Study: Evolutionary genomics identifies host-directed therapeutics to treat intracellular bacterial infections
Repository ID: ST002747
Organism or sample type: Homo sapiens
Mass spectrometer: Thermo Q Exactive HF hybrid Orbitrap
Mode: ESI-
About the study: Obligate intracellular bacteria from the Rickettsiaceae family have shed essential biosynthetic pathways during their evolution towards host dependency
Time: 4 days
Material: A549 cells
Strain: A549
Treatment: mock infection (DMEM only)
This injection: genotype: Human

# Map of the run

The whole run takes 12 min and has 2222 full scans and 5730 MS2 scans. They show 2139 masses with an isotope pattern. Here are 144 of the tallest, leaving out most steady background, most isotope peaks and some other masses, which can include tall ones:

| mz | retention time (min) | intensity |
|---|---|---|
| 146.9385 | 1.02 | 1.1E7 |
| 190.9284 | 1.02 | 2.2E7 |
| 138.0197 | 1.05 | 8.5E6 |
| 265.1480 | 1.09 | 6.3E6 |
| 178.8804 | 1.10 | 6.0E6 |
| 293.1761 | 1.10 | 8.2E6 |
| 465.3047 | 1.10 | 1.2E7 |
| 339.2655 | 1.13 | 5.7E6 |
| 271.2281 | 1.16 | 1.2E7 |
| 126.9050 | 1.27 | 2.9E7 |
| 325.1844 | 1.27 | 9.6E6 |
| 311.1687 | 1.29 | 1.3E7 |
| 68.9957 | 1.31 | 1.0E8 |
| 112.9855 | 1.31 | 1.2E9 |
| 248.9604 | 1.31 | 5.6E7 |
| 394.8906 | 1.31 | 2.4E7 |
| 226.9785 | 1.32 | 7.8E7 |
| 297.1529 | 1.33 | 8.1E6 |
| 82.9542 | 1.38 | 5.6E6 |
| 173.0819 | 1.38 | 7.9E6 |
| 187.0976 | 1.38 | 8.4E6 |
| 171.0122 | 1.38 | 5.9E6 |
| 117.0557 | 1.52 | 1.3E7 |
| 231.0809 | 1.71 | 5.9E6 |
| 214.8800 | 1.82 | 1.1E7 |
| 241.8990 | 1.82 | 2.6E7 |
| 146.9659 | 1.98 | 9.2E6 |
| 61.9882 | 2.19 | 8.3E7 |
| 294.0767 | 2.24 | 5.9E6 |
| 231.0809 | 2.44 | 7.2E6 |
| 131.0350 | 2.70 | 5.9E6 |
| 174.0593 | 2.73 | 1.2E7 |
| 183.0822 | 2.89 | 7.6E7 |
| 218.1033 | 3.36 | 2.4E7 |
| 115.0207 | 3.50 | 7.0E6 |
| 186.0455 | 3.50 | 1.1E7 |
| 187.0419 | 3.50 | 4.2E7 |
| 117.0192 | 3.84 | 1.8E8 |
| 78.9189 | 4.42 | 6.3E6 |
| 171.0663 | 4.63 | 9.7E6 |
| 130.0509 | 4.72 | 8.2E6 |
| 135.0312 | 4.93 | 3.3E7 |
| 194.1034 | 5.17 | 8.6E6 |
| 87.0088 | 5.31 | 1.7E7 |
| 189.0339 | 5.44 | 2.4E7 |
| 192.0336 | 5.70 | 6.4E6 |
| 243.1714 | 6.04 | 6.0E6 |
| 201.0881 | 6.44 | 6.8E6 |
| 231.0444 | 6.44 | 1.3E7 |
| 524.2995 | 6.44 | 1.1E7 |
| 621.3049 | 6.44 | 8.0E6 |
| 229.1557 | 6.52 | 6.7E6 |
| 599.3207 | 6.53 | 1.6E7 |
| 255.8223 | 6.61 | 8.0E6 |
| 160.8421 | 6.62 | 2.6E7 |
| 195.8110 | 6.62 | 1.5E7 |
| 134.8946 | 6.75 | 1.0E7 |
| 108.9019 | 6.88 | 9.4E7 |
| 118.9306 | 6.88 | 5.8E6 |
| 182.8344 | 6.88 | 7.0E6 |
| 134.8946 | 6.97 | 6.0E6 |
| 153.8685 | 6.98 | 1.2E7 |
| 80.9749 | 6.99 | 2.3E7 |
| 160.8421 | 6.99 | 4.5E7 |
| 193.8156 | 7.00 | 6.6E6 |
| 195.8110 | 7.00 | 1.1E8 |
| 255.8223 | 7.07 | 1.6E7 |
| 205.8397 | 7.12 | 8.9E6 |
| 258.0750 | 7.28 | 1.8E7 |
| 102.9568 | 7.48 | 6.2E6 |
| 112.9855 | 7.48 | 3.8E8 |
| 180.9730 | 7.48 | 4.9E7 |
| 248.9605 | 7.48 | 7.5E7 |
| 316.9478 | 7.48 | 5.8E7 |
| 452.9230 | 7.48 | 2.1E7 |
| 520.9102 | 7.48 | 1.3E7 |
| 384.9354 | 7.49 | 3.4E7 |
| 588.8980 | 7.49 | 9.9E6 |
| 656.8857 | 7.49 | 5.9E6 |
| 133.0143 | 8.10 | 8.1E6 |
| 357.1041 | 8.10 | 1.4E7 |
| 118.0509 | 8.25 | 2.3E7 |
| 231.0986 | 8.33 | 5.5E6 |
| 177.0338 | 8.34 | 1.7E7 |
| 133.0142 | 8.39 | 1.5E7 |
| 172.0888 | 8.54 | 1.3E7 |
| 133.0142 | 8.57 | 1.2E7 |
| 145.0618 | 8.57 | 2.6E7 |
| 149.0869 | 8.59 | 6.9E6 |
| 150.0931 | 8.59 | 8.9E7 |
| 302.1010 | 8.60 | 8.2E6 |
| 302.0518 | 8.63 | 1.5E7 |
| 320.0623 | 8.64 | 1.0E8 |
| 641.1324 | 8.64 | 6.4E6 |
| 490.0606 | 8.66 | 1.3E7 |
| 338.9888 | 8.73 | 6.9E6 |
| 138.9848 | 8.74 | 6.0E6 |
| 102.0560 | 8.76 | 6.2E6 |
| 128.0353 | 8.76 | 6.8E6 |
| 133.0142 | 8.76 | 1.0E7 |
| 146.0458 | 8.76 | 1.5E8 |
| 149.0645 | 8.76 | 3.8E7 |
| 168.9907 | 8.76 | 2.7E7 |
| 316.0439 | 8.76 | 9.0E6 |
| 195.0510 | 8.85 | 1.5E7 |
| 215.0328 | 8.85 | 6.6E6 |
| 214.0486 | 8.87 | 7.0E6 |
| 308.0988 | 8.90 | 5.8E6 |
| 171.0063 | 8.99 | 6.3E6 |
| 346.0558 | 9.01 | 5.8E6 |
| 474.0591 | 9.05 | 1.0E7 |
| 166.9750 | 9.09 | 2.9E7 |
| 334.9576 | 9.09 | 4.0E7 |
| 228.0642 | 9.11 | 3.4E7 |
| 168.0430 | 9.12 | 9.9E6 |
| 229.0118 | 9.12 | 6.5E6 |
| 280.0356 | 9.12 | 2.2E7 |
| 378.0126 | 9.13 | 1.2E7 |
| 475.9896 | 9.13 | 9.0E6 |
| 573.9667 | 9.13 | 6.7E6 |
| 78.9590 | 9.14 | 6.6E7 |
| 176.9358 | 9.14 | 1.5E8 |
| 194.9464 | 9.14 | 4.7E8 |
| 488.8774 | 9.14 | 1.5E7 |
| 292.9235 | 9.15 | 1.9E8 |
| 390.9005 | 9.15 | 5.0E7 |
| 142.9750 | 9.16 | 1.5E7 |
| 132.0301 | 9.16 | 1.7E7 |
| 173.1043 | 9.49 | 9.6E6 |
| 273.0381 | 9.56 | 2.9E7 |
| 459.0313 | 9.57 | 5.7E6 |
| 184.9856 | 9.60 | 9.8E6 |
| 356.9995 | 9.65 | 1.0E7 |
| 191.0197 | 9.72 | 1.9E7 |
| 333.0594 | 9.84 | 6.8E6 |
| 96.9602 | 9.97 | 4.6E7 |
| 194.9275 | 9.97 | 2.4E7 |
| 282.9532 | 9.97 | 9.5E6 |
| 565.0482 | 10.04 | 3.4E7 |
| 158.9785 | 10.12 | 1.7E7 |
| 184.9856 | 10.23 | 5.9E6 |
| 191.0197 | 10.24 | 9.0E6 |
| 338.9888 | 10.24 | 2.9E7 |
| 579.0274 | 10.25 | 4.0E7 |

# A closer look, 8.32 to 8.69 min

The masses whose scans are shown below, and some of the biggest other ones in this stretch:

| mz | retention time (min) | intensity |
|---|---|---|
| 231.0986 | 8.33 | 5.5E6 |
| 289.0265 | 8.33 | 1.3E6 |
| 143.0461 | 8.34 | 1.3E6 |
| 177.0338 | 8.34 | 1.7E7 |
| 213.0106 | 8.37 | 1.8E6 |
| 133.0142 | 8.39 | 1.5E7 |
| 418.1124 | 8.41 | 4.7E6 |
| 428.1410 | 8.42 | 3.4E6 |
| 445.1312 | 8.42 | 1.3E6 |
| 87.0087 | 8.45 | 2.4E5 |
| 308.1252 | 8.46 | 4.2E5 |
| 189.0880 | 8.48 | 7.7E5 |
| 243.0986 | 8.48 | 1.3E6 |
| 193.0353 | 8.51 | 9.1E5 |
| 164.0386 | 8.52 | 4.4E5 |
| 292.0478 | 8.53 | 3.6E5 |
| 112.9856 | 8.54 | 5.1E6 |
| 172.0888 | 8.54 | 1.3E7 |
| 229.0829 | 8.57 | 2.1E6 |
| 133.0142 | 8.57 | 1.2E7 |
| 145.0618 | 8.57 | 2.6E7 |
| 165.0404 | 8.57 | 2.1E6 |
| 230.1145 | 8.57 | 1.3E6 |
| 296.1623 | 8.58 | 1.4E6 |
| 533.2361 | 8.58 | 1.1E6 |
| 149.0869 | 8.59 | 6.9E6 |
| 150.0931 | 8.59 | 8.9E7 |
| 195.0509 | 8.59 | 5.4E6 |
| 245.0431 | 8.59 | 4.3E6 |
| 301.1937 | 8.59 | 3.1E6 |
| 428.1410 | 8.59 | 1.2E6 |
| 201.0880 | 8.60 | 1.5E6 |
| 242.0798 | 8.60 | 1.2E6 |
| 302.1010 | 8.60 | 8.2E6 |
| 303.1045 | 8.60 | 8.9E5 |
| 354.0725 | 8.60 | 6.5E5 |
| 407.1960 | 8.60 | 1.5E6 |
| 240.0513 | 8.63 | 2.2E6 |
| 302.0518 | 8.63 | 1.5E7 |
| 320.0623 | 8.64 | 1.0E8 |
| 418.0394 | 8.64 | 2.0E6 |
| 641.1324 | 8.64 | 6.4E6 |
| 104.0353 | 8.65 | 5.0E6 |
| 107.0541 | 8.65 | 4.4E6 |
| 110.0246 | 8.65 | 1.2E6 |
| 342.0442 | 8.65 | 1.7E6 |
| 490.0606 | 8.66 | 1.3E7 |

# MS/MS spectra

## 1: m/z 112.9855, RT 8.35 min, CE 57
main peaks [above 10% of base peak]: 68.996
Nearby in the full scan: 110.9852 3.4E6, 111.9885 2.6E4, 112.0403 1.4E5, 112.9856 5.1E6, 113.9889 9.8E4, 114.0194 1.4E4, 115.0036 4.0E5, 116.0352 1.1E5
Ion C2F3O2-, likely [M-H]- of C2HF3O2; structure open. A better scan would help confirm this. (p = 0.92).
Fragment ions:
68.996: CF3- (loss of CO2)
Structure candidates for C2HF3O2 [M-H]-, most likely first:
Trifluoroacetic acid, O=C(O)C(F)(F)F: 0.43
2,2-difluoro-2-hydroxyacetyl fluoride, O=C(F)C(O)(F)F: 0.12
fluoro 2,2-difluoroacetate, O=C(OF)C(F)F: 0.03
none of these: 0.42

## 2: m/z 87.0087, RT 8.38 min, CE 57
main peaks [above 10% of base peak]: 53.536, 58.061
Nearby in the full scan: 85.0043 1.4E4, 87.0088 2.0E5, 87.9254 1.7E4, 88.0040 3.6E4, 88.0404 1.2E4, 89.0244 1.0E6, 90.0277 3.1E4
Tentative composition C3H3O3-. A better scan would help confirm this. Some main peaks are unassigned, so the spectrum may be mixed.

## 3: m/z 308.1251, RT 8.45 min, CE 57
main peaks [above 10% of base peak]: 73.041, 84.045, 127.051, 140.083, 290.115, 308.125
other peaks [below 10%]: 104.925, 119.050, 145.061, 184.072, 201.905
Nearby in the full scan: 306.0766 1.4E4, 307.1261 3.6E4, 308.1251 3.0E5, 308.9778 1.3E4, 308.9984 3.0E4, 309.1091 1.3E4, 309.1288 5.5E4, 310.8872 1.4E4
Tentatively tyrosylglutamine, NC(=O)CCC(NC(=O)C(N)Cc1ccc(O)cc1)C(=O)O or a related isomer (C14H19N3O5, [M-H]-). (p = 0.67). Class: Carboxylic acids and derivatives.
Fragment ions:
308.125: C14H18N3O5- (precursor)
290.115: C14H16N3O4- (loss of H2O)
145.061: C5H9N2O3-
140.083: C6H10N3O-
127.051: C5H7N2O2-
119.050: C8H7O-
84.045: C4H6NO-
73.041: C2H5N2O-

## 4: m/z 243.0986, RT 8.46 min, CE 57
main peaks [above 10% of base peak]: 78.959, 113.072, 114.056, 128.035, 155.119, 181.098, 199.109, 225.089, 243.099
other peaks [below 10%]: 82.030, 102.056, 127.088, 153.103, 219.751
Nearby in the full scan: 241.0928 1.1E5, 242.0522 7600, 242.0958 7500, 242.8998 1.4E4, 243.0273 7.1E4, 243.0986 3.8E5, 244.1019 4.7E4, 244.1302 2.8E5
Composition C10H15N2O5-; not identified further. (p = 1.00). Class: Carboxylic acids and derivatives.
Fragment ions:
243.099: C10H15N2O5- (precursor)
225.089: C10H13N2O4- (loss of H2O)
199.109: C9H15N2O3- (loss of CO2)
181.098: C9H13N2O2- (loss of CH2O3)
155.119: C8H15N2O- (loss of C2O4)
153.103: C8H13N2O- (loss of C2H2O4)
128.035: C5H6NO3-
127.088: C6H11N2O-
114.056: C5H8NO2-
113.072: C5H9N2O-
102.056: C4H8NO2-
82.030: C4H4NO-

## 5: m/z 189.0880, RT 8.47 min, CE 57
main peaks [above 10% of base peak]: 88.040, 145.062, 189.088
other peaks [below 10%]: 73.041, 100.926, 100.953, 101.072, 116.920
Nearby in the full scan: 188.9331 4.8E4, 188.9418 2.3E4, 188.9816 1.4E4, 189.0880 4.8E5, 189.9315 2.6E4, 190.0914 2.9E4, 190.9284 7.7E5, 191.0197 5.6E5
Tentatively H-thr-ala-oh, CC(NC(=O)C(N)C(C)O)C(=O)O or a related isomer (C7H14N2O4, [M-H]-). (p = 0.57). Class: Carboxylic acids and derivatives.
Fragment ions:
189.088: C7H13N2O4- (precursor)
145.062: C5H9N2O3- (loss of C2H4O)
101.072: C4H9N2O- (loss of C3H4O3)
88.040: C3H6NO2-
73.041: C2H5N2O-

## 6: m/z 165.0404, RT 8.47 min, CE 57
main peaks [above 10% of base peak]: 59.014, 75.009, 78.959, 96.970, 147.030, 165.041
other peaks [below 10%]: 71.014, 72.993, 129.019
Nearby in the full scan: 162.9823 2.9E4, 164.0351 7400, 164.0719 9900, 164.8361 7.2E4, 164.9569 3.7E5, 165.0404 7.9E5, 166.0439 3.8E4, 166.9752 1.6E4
Composition C5H9O6-; not identified further. A better scan would help confirm this.

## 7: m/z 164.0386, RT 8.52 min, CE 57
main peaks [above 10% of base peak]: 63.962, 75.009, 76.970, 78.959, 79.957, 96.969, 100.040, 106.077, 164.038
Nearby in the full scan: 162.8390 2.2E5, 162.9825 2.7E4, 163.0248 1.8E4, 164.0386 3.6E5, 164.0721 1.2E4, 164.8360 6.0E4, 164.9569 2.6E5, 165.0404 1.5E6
No annotation.

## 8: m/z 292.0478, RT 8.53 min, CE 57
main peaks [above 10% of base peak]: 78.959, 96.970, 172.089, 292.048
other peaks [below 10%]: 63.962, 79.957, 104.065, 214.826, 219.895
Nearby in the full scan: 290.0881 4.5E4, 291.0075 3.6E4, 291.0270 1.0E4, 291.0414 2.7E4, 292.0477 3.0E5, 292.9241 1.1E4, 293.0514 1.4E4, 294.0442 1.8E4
Likely inorganic or metal-containing ion. (p = 0.80)

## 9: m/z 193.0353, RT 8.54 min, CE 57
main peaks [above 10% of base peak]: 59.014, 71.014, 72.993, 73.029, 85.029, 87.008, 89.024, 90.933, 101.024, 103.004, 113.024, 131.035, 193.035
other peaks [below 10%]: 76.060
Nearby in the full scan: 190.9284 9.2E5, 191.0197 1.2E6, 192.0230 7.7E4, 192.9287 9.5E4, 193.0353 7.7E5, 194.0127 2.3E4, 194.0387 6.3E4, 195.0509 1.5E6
Tentatively 2,3,4,5-tetrahydroxy-6-oxohexanoic acid, O=CC(O)C(O)C(O)C(O)C(=O)O or a related isomer (C6H10O7, [M-H]-). (p = 0.55). Class: Organooxygen compounds.
Fragment ions:
193.035: C6H9O7- (precursor)
131.035: C5H7O4- (loss of CH2O3)
113.024: C5H5O3- (loss of CH4O4)
103.004: C3H3O4- (loss of C3H6O3)
101.024: C4H5O3- (loss of C2H4O4)
89.024: C3H5O3-
87.008: C3H3O3-
85.029: C4H5O2-
73.029: C3H5O2-
72.993: C2HO3-
71.014: C3H3O2-
59.014: C2H3O2-

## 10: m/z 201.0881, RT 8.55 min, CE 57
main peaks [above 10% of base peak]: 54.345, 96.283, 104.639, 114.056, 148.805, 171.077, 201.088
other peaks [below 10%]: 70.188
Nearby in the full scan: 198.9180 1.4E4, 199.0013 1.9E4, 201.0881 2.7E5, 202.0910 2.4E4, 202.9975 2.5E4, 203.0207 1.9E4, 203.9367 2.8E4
Ion C8H13N2O4-, likely [M-H]- of C8H14N2O4; structure open. (p = 0.91).
Fragment ions:
201.088: C8H13N2O4- (precursor)
171.077: C7H11N2O3- (loss of CH2O)
114.056: C5H8NO2- (loss of C3H5NO2)
Structure candidates for C8H14N2O4 [M-H]-, most likely first:
Ser-Pro, NC(CO)C(=O)N1CCCC1C(=O)O: 0.18
none of these: 0.82

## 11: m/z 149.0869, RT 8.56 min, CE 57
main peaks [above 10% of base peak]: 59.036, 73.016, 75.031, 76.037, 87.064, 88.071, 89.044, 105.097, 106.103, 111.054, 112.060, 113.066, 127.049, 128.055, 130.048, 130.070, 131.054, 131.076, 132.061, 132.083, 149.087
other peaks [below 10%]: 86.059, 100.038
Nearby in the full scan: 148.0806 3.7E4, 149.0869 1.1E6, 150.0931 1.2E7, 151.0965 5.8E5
Losses from the precursor: NH3 to 132.061, H2O to 131.076, CO2 to 105.097.

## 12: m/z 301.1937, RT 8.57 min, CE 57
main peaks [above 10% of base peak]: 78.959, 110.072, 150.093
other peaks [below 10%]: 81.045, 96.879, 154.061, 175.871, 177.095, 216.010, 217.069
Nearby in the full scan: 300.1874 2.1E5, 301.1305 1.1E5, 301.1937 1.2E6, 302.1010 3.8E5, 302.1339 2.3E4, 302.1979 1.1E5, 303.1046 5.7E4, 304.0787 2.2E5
Possibly a dimer of the ion at 150.093.

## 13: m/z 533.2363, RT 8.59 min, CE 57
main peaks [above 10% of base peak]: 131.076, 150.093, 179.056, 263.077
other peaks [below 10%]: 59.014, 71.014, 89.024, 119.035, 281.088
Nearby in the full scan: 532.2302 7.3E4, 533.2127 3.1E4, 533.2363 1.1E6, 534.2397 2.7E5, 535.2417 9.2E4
No annotation.

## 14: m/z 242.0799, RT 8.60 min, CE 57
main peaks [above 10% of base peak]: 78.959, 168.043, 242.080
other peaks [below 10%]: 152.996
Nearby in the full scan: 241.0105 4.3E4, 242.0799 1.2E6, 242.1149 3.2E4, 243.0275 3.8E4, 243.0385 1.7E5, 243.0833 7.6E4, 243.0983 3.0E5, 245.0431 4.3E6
Composition C7H17NO6P-; not identified further. (p = 1.00).
Fragment ions:
242.080: C7H17NO6P- (precursor)
168.043: C4H11NO4P- (loss of C3H6O2)
152.996: C3H6O5P- (loss of C4H11NO)
78.959: O3P-

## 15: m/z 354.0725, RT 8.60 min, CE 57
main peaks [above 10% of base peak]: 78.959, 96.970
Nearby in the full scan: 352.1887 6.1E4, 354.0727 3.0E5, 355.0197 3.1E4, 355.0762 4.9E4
Likely inorganic or metal-containing ion. (p = 0.65)

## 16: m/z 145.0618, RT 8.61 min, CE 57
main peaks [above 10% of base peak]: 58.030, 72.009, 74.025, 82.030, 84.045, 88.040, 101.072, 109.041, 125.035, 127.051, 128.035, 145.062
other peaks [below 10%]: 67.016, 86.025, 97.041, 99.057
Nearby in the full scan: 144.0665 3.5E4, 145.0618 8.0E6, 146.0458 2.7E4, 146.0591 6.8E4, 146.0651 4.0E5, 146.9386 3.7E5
Glutamine, C5H10N2O3, [M-H]-, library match (level 2). SMILES OC(=N)CCC(N)C(=O)O Alternative with the same formula: Ala-gly (CC(N)C(=O)NCC(=O)O). Compound class: Organic acids and derivatives > Carboxylic acids and derivatives.
Fragment ions:
145.062: C5H9N2O3- (precursor)
128.035: C5H6NO3- (loss of NH3)
127.051: C5H7N2O2- (loss of H2O)
109.041: C5H5N2O- (loss of 2 H2O)
101.072: C4H9N2O- (loss of CO2)
84.045: C4H6NO- (loss of CH3NO2)
74.025: C2H4NO2- (loss of C3H5NO)
72.009: C2H2NO2- (loss of C3H7NO)
58.030: C2H4NO- (loss of C3H5NO2)

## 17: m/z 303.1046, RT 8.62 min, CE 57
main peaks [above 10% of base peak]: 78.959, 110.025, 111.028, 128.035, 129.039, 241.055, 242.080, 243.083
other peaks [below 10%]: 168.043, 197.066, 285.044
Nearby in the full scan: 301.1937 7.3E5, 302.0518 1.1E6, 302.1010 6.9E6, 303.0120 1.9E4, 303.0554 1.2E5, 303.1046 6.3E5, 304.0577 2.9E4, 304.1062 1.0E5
Composition C9H21NO8P-; not identified further. What was isolated is the M+1 isotope of that ion.

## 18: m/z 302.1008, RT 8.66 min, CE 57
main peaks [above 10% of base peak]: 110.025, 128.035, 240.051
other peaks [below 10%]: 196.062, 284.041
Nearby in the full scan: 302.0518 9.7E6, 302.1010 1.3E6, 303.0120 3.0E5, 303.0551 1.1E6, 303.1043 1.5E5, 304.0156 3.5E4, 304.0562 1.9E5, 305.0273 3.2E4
Composition C9H21NO8P-; not identified further. (p = 0.98) Class: Organic phosphoric acids and derivatives. A better scan would help confirm this. The spectrum may be mixed.
Fragment ions:
196.062: C9H10NO4-
128.035: C5H6NO3-
110.025: C5H4NO2-
Structure candidates, most likely first:
Glycero-3-phosphocholine, C[N+](C)(C)CCOP(=O)([O-])OCC(O)CO as [M+HCOO]-: 0.25
CN(C)CCOP(=O)(O)OCC(O)CO as [M+CH3COO]-: 0.08
beta-glycerylphosphocholine, C[N+](C)(C)CCOP(=O)([O-])OC(CO)CO as [M+HCOO]-: 0.04
none of these: 0.63

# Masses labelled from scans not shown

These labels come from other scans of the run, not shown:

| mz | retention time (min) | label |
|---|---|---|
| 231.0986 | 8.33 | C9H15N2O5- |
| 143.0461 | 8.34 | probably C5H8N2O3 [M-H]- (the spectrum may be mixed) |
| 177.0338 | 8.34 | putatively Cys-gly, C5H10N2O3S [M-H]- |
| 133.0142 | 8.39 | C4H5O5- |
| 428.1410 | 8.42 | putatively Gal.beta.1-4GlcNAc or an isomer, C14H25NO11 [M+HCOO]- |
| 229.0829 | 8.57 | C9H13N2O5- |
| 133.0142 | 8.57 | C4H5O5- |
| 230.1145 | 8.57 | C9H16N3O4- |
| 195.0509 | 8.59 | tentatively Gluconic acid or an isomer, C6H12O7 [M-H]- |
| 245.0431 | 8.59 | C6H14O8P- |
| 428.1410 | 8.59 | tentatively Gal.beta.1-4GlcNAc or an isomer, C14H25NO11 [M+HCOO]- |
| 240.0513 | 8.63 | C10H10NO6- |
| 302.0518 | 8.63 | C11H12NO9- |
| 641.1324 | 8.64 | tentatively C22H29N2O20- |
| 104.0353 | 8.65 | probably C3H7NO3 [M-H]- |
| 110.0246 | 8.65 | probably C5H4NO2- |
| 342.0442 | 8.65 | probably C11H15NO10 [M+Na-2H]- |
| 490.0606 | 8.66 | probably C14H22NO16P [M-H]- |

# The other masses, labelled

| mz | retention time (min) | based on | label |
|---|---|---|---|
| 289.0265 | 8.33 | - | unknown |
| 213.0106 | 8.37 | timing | probably [M+Cl]- of the molecule that gives 177.0338 (putatively Cys-gly) |
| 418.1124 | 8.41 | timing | probably [M+Cl]- of the molecule that gives 428.1410 (putatively Gal.beta.1-4GlcNAc or an isomer) |
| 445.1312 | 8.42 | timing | probably [M+NO3]- of the molecule that gives 428.1410 (putatively Gal.beta.1-4GlcNAc or an isomer) |
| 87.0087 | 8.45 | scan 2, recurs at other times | tentatively C3H3O3- (the spectrum may be mixed) (perhaps background, or a peak's tail) |
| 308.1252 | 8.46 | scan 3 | tentatively tyrosylglutamine or an isomer, C14H19N3O5 [M-H]- |
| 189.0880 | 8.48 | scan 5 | tentatively H-thr-ala-oh or an isomer, C7H14N2O4 [M-H]- |
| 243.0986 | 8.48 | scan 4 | C10H15N2O5- |
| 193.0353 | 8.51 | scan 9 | tentatively 2,3,4,5-tetrahydroxy-6-oxohexanoic acid or an isomer, C6H10O7 [M-H]- |
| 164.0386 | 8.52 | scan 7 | unknown |
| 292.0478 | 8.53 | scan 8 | probably an inorganic or metal-containing ion |
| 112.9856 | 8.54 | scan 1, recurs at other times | probably C2HF3O2 [M-H]- (perhaps background, or a peak's tail) |
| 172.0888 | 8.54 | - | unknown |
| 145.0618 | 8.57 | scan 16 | putatively Glutamine or an isomer, C5H10N2O3 [M-H]- |
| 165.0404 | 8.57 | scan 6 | probably C5H9O6- |
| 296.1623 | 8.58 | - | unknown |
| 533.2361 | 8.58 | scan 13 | unknown |
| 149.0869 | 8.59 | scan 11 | unknown |
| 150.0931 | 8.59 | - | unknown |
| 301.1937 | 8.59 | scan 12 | unknown |
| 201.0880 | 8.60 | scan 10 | probably C8H14N2O4 [M-H]- |
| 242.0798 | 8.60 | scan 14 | C7H17NO6P- |
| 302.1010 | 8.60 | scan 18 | probably C9H21NO8P- (the spectrum may be mixed) |
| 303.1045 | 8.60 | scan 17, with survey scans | probably an isotope peak of 302.1010 |
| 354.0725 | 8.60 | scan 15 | probably an inorganic or metal-containing ion |
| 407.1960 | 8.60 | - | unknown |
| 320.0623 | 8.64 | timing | probably [M-H]- of the molecule that gives 342.0442 (C11H15NO10) |
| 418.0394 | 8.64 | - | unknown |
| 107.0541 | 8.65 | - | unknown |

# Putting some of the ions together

- At 8.34 min, 2 masses probably come from one molecule, putatively Cys-gly (C5H10N2O3S): 177.0338 [M-H]- and 213.0106 [M+Cl]-.
- At 8.42 min, 3 masses probably come from one molecule, putatively Gal.beta.1-4GlcNAc or an isomer (C14H25NO11): 428.1410 [M+HCOO]-, 418.1124 [M+Cl]- and 445.1312 [M+NO3]-.
- At 8.65 min, 2 masses probably come from one molecule, C11H15NO10: 342.0442 [M+Na-2H]- and 320.0623 [M-H]-.